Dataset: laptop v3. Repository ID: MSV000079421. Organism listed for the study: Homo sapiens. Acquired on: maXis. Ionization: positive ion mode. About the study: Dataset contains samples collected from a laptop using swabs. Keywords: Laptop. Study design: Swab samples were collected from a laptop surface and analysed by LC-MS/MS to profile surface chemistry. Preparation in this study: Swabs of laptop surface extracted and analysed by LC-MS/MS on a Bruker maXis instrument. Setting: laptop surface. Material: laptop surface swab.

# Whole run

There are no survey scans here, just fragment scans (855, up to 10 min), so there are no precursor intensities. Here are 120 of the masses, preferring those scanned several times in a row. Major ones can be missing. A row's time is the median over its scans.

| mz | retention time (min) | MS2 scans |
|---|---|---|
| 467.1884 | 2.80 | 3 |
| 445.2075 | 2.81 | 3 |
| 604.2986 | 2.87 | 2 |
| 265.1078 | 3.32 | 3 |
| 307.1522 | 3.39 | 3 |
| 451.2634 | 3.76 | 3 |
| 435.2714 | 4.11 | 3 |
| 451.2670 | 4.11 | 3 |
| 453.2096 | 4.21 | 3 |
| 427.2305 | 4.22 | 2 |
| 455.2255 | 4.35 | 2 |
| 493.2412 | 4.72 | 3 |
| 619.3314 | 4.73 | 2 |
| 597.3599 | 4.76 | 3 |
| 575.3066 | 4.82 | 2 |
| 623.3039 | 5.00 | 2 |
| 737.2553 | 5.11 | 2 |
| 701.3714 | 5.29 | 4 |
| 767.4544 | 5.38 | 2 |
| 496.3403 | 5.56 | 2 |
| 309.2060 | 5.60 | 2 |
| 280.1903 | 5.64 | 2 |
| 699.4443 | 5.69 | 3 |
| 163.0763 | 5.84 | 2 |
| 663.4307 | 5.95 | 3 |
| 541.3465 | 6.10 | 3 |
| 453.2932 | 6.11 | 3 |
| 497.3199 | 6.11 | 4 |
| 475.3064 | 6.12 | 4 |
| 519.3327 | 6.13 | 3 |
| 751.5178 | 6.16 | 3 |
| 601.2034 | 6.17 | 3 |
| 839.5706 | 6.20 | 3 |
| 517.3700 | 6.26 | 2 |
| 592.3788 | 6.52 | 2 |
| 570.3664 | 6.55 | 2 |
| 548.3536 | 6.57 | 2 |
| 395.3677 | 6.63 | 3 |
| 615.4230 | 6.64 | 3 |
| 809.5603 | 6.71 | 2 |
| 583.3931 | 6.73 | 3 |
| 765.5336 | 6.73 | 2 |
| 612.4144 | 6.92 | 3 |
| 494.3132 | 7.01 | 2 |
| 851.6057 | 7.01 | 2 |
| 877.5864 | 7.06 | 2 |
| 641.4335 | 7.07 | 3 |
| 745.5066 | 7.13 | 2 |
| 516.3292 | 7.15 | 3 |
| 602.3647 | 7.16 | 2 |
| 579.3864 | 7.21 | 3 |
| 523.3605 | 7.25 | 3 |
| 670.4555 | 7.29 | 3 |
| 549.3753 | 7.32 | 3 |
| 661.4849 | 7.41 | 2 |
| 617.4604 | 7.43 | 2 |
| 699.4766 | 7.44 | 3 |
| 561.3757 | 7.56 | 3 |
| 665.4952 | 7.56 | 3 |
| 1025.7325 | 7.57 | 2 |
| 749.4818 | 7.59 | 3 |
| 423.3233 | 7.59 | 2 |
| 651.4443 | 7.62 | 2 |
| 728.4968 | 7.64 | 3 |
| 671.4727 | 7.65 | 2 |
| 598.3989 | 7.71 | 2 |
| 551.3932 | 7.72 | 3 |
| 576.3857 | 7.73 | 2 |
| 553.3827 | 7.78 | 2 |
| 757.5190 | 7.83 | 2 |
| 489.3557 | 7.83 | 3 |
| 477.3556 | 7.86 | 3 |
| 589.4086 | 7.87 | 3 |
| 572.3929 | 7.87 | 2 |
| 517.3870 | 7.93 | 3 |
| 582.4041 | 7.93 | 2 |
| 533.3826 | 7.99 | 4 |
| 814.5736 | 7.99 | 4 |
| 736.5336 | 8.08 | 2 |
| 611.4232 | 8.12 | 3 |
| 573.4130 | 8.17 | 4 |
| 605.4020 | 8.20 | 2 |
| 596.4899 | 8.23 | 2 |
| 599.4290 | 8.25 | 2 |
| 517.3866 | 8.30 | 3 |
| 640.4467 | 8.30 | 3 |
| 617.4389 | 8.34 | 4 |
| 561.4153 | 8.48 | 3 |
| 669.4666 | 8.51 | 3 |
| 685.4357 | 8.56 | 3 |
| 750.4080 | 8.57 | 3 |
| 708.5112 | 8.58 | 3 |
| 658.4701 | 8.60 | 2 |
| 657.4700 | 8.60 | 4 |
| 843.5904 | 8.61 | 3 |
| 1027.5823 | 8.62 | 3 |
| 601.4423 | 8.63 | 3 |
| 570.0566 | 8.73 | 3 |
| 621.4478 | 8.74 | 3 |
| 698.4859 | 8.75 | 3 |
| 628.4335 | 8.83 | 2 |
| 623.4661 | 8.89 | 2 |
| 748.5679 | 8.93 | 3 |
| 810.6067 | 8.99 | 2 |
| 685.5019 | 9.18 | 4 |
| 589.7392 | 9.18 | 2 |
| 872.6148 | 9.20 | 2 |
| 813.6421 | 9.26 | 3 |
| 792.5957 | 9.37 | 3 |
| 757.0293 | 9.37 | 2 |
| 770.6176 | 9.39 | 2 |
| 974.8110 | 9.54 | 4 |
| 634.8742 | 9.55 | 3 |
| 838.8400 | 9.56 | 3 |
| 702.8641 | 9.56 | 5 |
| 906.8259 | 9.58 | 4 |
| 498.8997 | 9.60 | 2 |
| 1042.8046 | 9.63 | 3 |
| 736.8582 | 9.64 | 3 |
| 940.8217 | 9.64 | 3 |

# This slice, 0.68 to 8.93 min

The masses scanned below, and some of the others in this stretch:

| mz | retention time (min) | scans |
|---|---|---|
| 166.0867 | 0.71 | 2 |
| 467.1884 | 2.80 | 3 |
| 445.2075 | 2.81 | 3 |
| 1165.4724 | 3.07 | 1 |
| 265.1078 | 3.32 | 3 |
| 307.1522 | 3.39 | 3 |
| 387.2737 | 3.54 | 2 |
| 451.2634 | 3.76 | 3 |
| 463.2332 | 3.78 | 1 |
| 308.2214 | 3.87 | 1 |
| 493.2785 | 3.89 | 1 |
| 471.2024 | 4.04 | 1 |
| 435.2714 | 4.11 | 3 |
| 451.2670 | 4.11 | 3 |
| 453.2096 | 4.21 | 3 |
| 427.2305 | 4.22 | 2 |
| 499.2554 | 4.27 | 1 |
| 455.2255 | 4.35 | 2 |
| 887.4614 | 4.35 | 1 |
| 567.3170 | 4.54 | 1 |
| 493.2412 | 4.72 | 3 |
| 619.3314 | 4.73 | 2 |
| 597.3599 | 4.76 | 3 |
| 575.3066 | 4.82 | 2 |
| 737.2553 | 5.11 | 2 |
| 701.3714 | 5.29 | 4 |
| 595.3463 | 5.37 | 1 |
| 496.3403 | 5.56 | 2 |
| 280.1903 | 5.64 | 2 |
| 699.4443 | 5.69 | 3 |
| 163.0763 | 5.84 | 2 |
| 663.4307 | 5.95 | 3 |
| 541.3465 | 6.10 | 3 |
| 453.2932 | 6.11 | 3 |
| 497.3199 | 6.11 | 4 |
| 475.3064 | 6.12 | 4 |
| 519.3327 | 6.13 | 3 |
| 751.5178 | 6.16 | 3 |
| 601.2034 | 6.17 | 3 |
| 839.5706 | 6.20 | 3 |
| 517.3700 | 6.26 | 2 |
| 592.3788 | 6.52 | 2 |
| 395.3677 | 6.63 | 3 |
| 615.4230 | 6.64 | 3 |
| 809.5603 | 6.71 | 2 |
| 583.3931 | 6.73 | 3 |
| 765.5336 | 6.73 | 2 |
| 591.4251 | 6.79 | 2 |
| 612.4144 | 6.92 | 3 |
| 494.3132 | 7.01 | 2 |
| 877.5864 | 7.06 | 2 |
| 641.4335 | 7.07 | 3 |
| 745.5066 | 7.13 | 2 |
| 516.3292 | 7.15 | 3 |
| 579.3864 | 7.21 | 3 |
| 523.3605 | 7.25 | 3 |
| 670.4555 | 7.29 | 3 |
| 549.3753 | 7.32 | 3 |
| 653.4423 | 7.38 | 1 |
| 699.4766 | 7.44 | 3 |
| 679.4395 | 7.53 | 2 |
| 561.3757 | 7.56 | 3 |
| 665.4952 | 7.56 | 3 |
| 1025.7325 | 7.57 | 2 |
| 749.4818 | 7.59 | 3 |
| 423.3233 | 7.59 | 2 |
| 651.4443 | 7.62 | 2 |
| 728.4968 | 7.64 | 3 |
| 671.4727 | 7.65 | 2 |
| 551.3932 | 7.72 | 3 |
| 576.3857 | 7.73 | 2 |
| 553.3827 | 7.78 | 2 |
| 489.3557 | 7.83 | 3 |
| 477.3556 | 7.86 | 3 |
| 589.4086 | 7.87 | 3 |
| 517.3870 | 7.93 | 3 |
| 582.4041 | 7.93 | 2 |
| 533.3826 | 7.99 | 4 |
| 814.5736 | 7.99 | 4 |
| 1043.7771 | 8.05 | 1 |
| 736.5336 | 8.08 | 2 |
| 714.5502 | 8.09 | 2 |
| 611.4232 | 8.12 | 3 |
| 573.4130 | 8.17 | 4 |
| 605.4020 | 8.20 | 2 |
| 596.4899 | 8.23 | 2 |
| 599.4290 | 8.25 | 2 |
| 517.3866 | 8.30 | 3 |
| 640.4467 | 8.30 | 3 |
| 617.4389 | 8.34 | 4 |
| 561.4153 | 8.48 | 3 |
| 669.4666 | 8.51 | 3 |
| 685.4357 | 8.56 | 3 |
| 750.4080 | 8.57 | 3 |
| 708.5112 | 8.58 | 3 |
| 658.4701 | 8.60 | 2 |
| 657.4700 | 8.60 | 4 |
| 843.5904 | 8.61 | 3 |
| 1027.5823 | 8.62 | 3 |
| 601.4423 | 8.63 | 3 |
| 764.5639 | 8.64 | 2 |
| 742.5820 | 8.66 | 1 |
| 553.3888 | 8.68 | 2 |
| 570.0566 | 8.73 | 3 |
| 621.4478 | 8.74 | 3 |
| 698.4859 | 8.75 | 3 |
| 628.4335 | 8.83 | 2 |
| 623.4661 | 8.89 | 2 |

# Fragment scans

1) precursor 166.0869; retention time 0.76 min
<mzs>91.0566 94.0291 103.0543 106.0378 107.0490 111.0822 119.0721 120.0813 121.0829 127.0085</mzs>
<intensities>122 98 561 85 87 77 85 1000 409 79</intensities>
C9H12NO2+; most likely C9H11NO2 as [M+H]+. No structure assigned. Estimated probability 0.99.
Annotated peaks: 120.0813 = C8H10N+ (loss of CH2O2); 107.0490 = C7H7O+ (loss of C2H5NO); 103.0543 = C8H7+ (loss of CH5NO2); 94.0291 = C5H4NO+ (loss of C4H8O)

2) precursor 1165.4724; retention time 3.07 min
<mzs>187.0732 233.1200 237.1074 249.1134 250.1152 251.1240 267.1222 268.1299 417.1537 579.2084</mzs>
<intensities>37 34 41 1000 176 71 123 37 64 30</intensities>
Composition C56H77O26+; not identified further. Estimated probability 1.00. Class: Lignan glycosides.
Annotated peaks: 417.1537 = C22H25O8+; 267.1222 = C14H19O5+; 249.1134 = C14H17O4+

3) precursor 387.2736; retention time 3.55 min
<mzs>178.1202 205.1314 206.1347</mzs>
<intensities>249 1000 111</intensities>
Composition C20H36N4NaO2+; not identified further. Estimated probability 0.98.
Annotated peaks: 205.1314 = C10H18N2NaO+; 178.1202 = C9H17NNaO+

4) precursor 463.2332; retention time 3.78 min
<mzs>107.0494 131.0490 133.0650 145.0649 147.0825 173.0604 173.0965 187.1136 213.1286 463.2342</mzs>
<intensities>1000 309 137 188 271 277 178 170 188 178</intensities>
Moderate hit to 2-[1,7-bis(4-hydroxyphenyl)heptan-3-yloxy]-6-(hydroxymethyl)oxane-3,4,5-triol, OCC1OC(OC(CCCCc2ccc(O)cc2)CCc2ccc(O)cc2)C(O)C(O)C1O; C25H34O8 as [M+H]+. The formula is firmer than the structure.
Annotated peaks: 463.2342 = precursor; 213.1286 = C15H17O+; 173.0965 = C12H13O+; 173.0604 = C11H9O2+; 145.0649 = C10H9O+; 133.0650 = C9H9O+; 131.0490 = C9H7O+; 107.0494 = C7H7O+

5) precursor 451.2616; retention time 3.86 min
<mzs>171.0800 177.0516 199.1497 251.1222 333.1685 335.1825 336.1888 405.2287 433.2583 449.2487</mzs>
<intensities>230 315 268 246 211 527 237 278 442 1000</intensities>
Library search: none. No formula scored well.

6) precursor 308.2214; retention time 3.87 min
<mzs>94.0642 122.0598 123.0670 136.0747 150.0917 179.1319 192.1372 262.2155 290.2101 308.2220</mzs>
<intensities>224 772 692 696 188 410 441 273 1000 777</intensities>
C18H30NO3+; most likely C18H29NO3 as [M+H]+. No structure assigned. Estimated probability 0.96. Class: Pyridines and derivatives.
Annotated peaks: 308.2220 = precursor; 290.2101 = C18H28NO2+ (loss of H2O); 262.2155 = C17H28NO+ (loss of CH2O2); 192.1372 = C12H18NO+; 150.0917 = C9H12NO+; 136.0747 = C8H10NO+; 123.0670 = C7H9NO+•; 122.0598 = C7H8NO+; 94.0642 = C6H8N+

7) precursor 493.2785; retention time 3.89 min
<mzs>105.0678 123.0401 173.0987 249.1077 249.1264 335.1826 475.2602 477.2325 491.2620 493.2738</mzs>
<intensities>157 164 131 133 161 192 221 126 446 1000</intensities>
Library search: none. No formula scored well.

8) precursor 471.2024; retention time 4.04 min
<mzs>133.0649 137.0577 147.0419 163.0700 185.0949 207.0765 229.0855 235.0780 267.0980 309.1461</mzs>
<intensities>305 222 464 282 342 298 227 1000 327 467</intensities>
Best ion formula, uncertain: C26H31O8+. A better scan would help confirm this. Some main peaks are unassigned, so the spectrum may be mixed.

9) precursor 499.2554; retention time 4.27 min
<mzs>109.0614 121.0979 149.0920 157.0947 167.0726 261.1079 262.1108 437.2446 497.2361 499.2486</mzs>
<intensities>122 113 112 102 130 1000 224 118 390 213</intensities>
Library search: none. No formula scored well.

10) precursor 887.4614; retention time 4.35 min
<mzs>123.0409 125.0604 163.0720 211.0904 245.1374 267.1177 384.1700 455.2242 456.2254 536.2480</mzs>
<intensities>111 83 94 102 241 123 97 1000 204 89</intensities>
Best ion formula, uncertain: C42H72NaO18+.
Annotated peaks: 267.1177 = C21H15+; 163.0720 = C8H12NaO2+; 125.0604 = C7H9O2+; 123.0409 = C5H8NaO2+

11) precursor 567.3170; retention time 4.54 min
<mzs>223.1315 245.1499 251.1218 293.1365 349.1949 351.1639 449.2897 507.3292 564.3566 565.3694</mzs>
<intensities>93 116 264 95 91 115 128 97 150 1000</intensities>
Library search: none. No formula scored well.

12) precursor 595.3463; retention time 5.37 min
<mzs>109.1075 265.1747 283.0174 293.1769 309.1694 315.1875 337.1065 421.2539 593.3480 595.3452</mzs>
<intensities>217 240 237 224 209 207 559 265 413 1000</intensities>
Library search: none. No formula scored well.

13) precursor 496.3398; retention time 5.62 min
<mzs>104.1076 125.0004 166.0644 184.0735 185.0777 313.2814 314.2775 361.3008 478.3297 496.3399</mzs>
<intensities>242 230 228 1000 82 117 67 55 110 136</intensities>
LPC 16:0, C24H50NO7P, [M+H]+; lysophosphatidylcholine by its class-specific fragments. Branching and the place of the chain on the backbone are not determined.
Annotated peaks: 496.3399 = precursor; 478.3297 = C24H49NO6P+ (loss of H2O); 184.0735 = C5H15NO4P+; 166.0644 = C12H8N+; 125.0004 = C2H6O4P+; 104.1076 = C5H14NO+

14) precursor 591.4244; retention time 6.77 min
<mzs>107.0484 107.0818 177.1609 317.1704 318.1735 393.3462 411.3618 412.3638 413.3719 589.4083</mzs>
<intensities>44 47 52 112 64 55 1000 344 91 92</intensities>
Composition C35H59O7+; not identified further. Estimated probability 0.96.
Annotated peaks: 411.3618 = C29H47O+; 107.0484 = C7H7O+

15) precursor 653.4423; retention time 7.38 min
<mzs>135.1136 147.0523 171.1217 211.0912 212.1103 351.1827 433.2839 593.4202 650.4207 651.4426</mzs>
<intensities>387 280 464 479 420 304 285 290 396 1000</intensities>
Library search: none. No formula scored well. Mass differences fit C2H4O2 to 593.4202.

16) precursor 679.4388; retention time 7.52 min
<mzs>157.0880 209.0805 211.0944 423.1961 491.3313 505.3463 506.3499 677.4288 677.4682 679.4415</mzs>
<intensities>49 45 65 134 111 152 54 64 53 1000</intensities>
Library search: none. No formula scored well.

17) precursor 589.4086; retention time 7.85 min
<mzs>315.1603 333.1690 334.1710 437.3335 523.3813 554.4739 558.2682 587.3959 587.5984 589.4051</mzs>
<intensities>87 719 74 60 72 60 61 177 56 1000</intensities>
Best ion formula, uncertain: C35H57O7+. Estimated probability 0.67.
Annotated peaks: 589.4051 = precursor; 523.3813 = C34H51O4+; 333.1690 = C19H25O5+; 315.1603 = C19H23O4+

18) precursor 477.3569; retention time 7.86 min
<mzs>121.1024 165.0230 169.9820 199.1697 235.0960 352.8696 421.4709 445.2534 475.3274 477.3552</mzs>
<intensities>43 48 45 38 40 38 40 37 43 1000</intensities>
Best ion formula, uncertain: C29H49O5+. A better scan would help confirm this.

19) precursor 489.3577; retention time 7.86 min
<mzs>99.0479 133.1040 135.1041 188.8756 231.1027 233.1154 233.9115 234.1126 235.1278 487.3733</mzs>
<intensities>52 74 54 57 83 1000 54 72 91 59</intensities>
Best ion formula, uncertain: C30H49O5+.

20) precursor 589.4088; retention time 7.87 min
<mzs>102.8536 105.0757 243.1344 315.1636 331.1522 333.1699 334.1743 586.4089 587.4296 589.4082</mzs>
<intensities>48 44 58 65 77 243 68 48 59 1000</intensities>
Best ion formula, uncertain: C35H57O7+. A better scan would help confirm this.

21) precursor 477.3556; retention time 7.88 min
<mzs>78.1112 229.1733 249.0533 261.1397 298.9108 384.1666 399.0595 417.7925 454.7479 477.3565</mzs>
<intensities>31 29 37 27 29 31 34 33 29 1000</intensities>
Best ion formula, uncertain: C29H49O5+. A better scan would help confirm this.

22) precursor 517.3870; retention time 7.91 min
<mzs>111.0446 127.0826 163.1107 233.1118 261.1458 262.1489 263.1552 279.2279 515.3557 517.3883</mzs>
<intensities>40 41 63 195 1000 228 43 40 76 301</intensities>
C30H54NaO5+; most likely C30H54O5 as [M+Na]+. No structure assigned. A better scan would help confirm this. Estimated probability 0.91.
Annotated peaks: 517.3883 = precursor; 261.1458 = C14H22NaO3+; 163.1107 = C11H15O+

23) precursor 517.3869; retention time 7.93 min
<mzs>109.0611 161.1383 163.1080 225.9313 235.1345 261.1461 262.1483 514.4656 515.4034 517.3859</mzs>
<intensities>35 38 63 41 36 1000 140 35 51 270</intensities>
C30H54NaO5+; most likely C30H54O5 as [M+Na]+. No structure assigned. A better scan would help confirm this. Estimated probability 0.92.
Annotated peaks: 517.3859 = precursor; 261.1461 = C14H22NaO3+

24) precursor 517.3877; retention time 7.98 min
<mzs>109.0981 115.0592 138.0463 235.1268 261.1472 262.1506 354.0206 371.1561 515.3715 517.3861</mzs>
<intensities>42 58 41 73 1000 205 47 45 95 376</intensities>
C30H54NaO5+; most likely C30H54O5 as [M+Na]+. No structure assigned. A better scan would help confirm this. Estimated probability 0.89.

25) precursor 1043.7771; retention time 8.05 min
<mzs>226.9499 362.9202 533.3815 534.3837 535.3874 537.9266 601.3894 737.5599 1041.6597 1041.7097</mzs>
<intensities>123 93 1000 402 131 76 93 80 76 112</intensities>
Best ion formula, uncertain: C61H108N2O9P+. Some main peaks are unassigned, so the spectrum may be mixed.

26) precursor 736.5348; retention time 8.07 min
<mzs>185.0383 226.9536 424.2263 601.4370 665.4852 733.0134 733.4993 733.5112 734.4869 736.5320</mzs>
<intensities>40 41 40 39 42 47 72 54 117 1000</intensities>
Best ion formula, uncertain: C40H75NNaO9+. This ion alone may not settle the call.

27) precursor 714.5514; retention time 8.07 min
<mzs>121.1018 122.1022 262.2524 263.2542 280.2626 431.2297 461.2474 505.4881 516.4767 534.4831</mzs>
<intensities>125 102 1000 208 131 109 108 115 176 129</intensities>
Probably HexCer 34:2;O3, C40H75NO9, as [M+H]+. Estimated probability 0.78.
Annotated peaks: 516.4767 = C34H62NO2+; 431.2297 = C21H35O9+; 280.2626 = C18H34NO+; 262.2524 = C18H32N+; 121.1018 = C9H13+

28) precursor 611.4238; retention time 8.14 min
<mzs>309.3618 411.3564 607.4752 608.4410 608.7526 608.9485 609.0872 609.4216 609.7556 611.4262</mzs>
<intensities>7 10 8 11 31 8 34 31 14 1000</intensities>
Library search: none. No formula scored well.

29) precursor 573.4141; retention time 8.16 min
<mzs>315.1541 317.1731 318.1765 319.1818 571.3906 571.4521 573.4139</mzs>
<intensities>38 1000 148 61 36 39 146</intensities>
C33H58NaO6+; most likely C33H58O6 as [M+Na]+. No structure assigned. Estimated probability 0.87.
Annotated peaks: 573.4139 = precursor; 317.1731 = C17H26NaO4+

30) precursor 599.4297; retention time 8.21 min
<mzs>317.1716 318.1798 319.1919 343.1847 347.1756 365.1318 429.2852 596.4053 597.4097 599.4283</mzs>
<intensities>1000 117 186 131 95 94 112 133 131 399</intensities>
Best ion formula, uncertain: C35H60NaO6+. A better scan would help confirm this. Estimated probability 0.82.
Annotated peaks: 599.4283 = precursor; 319.1919 = C19H27O4+; 318.1798 = C17H27NaO4+•; 317.1716 = C17H26NaO4+

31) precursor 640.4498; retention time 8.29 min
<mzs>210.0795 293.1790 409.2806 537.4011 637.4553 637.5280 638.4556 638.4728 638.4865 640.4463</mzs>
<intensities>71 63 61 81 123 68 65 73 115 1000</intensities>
Best ion formula, uncertain: C37H64NNaO4P+. A better scan would help confirm this.

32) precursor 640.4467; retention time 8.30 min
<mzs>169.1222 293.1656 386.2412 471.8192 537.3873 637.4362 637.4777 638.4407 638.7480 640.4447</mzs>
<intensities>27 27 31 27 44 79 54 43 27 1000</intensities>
Best ion formula, uncertain: C37H64NNaO4P+. A better scan would help confirm this.

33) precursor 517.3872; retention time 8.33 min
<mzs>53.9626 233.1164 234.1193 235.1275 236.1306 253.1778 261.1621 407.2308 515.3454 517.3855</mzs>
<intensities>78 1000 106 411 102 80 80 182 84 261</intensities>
C30H54NaO5+; most likely C30H54O5 as [M+Na]+. No structure assigned. A better scan would help confirm this. Estimated probability 0.81.
Annotated peaks: 517.3855 = precursor; 253.1778 = C13H26NaO3+; 233.1164 = C14H17O3+

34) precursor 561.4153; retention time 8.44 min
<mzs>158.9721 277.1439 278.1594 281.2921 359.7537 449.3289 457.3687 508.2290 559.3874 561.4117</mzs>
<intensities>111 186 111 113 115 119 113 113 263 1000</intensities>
Best ion formula, uncertain: C34H57O6+.

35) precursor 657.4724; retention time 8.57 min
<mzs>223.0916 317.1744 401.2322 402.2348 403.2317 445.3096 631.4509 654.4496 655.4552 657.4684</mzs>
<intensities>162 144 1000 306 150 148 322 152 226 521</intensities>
Best ion formula, uncertain: C38H66NaO7+. A better scan would help confirm this.

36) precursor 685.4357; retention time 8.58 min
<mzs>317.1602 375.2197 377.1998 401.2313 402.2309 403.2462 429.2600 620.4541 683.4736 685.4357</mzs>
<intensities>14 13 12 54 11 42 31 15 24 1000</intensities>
Composition C42H63NaO4P+; not identified further. This ion alone may not settle the call.

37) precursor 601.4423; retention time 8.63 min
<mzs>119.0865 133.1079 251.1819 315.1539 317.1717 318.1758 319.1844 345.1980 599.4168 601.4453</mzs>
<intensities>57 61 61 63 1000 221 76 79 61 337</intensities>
Best ion formula, uncertain: C37H61O6+. A better scan would help confirm this.

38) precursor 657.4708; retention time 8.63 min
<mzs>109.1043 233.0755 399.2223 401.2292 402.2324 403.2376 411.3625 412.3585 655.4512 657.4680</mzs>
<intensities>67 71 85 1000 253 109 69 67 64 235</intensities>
Best ion formula, uncertain: C38H66NaO7+. A better scan would help confirm this. Estimated probability 0.79.
Annotated peaks: 657.4680 = precursor; 411.3625 = C29H47O+; 401.2292 = C22H34NaO5+

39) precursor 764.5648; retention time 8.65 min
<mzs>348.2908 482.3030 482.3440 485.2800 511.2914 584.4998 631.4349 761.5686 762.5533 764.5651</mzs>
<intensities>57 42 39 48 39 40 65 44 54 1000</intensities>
Composition C42H79NNaO9+; not identified further. This ion alone may not settle the call.

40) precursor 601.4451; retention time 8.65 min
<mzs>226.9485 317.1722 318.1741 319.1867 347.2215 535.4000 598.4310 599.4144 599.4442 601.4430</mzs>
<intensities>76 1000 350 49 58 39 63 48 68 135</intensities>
Best ion formula, uncertain: C37H61O6+.

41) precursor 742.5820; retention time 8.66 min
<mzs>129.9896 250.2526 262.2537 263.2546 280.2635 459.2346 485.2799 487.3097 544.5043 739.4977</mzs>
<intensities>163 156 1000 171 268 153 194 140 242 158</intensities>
Probably HexCer 36:2;O3, C42H79NO9, as [M+H]+. Estimated probability 0.75.
Annotated peaks: 280.2635 = C18H34NO+; 262.2537 = C18H32N+; 250.2526 = C17H32N+; 129.9896 = C4H2O5+•

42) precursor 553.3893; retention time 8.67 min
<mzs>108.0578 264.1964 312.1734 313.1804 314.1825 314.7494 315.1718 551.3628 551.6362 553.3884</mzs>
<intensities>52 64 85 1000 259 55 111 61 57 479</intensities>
Tentatively vitamin e succinate, Cc1c(C)c2c(c(C)c1OC(=O)CCC(=O)O)CCC(C)(CCCC(C)CCCC(C)CCCC(C)C)O2 or a related isomer (C33H54O5, [M+Na]+). Estimated probability 0.56. Class: Prenol lipids. A better scan would help confirm this.
Annotated peaks: 553.3884 = precursor; 313.1804 = C20H25O3+

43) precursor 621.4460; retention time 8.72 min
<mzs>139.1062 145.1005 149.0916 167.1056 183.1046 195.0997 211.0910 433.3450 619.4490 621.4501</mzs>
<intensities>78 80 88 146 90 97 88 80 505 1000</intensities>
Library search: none. No formula scored well. Small ions: 149.0916 C5H13N2O3+, 145.1005 C11H13+.

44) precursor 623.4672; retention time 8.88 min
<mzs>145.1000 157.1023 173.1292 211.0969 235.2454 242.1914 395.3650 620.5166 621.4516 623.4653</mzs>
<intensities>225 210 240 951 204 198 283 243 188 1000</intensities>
Best ion formula, uncertain: C40H63O5+.

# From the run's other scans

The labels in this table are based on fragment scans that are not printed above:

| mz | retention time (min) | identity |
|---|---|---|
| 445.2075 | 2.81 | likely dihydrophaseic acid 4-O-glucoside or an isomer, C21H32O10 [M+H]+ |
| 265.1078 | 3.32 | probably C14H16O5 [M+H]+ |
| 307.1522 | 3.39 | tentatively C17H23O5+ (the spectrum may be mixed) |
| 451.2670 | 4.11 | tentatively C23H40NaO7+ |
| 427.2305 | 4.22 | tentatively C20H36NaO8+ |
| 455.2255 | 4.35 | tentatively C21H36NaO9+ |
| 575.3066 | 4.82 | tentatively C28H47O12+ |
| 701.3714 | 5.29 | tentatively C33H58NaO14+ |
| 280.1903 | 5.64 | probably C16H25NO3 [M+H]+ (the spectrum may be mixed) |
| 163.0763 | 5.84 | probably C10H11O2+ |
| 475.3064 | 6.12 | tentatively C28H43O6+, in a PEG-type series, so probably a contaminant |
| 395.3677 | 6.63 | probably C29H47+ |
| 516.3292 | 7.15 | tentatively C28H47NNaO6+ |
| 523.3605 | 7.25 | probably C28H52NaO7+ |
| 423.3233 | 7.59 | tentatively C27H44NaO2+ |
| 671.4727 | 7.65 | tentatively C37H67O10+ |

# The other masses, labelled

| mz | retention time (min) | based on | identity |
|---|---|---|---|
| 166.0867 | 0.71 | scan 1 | probably C9H11NO2 [M+H]+ |
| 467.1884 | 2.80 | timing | probably [M+Na]+ of the molecule that gives 445.2075 (likely dihydrophaseic acid 4-O-glucoside or an isomer) |
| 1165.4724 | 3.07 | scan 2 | C56H77O26+ |
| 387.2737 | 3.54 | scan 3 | C20H36N4NaO2+ |
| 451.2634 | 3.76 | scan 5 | unassigned |
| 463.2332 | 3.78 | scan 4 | tentatively 2-[1,7-bis(4-hydroxyphenyl)heptan-3-yloxy]-6-(hydroxymethyl)oxane-3,4,5-triol or an isomer, C25H34O8 [M+H]+ |
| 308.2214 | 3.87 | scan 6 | probably C18H29NO3 [M+H]+ |
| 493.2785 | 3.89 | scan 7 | unassigned |
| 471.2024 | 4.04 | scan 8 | tentatively C26H31O8+ (the spectrum may be mixed) |
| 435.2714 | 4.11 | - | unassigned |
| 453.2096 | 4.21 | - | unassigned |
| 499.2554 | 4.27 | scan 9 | unassigned |
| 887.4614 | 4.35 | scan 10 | tentatively C42H72NaO18+ |
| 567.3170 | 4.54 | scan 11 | unassigned |
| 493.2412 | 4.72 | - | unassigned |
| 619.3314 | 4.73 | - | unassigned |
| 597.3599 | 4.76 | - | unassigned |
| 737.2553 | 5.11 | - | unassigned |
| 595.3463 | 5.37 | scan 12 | unassigned |
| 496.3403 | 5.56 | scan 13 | LPC 16:0, C24H50NO7P [M+H]+ |
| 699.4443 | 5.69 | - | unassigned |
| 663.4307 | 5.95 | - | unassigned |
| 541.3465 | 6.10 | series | likely an ethoxylated polymer, one of a series with steps of C2H4O |
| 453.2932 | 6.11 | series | likely an ethoxylated polymer, one of a series with steps of C2H4O |
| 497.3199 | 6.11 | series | likely an ethoxylated polymer, one of a series with steps of C2H4O |
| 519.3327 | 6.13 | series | likely an ethoxylated polymer, one of a series with steps of C2H4O |
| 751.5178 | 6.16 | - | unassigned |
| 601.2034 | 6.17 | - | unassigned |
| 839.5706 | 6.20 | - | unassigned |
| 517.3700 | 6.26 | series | likely an ethoxylated polymer, one of a series with steps of C2H4O |
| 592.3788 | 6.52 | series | likely an ethoxylated polymer, one of a series with steps of C2H4O |
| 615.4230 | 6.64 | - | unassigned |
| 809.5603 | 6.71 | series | likely an ethoxylated polymer, one of a series with steps of C2H4O |
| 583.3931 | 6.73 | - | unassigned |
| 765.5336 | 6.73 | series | likely an ethoxylated polymer, one of a series with steps of C2H4O |
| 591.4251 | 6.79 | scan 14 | C35H59O7+ |
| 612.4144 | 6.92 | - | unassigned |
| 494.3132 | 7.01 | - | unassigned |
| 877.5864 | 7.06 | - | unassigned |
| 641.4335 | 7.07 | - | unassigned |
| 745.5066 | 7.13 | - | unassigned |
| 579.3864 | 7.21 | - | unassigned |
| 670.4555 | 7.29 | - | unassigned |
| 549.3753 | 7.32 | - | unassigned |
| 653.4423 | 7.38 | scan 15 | unassigned |
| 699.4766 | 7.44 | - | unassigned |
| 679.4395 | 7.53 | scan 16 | unassigned |
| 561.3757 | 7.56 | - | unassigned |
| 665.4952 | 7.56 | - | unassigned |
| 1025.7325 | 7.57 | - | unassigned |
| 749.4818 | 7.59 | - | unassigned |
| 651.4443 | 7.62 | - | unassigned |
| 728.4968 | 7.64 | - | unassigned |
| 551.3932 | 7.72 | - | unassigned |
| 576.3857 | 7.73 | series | likely an ethoxylated polymer, one of a series with steps of C2H4O |
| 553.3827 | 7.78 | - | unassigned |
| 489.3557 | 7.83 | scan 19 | tentatively C30H49O5+ |
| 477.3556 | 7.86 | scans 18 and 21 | tentatively C29H49O5+ |
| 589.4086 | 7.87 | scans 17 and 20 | tentatively C35H57O7+ |
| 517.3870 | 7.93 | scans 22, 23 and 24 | probably C30H54O5 [M+Na]+ |
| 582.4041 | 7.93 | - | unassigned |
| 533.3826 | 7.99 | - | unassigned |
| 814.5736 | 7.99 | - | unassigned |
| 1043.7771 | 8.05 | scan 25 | tentatively C61H108N2O9P+ (the spectrum may be mixed) |
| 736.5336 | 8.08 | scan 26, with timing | probably [M+Na]+ of the molecule that gives 714.5502 (likely HexCer 34:2;O3) |
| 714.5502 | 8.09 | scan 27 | likely HexCer 34:2;O3, C40H75NO9 [M+H]+ |
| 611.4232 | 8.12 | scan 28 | unassigned |
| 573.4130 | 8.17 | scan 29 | probably C33H58O6 [M+Na]+ |
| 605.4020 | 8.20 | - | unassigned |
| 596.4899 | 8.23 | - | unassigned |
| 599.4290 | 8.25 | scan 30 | tentatively C35H60NaO6+ |
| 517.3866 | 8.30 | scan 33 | probably C30H54O5 [M+Na]+ |
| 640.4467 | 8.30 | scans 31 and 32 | tentatively C37H64NNaO4P+ |
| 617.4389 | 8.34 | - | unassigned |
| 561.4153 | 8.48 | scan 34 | tentatively C34H57O6+ |
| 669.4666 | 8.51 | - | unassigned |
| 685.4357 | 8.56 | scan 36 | probably C42H63NaO4P+ |
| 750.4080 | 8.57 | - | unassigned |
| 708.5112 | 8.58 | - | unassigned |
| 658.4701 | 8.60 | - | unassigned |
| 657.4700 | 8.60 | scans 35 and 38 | tentatively C38H66NaO7+ |
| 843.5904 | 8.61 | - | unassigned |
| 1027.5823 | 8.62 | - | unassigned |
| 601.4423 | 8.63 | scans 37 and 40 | tentatively C37H61O6+ |
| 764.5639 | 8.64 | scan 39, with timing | probably [M+Na]+ of the molecule that gives 742.5820 (likely HexCer 36:2;O3) |
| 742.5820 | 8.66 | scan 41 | likely HexCer 36:2;O3, C42H79NO9 [M+H]+ |
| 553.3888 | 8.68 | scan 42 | tentatively vitamin e succinate or an isomer, C33H54O5 [M+Na]+ |
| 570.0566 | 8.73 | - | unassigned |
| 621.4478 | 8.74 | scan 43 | unassigned |
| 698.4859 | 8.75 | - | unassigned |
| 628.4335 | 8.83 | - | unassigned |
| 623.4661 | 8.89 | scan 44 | tentatively C40H63O5+ |

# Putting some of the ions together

- At 2.81 min, 2 masses probably come from one molecule, likely dihydrophaseic acid 4-O-glucoside or an isomer (C21H32O10): 445.2075 [M+H]+ and 467.1884 [M+Na]+.
- At 8.09 min, 2 masses probably come from one molecule, likely HexCer 34:2;O3 (C40H75NO9): 714.5502 [M+H]+ and 736.5336 [M+Na]+.
- At 8.66 min, 2 masses probably come from one molecule, likely HexCer 36:2;O3 (C42H79NO9): 742.5820 [M+H]+ and 764.5639 [M+Na]+.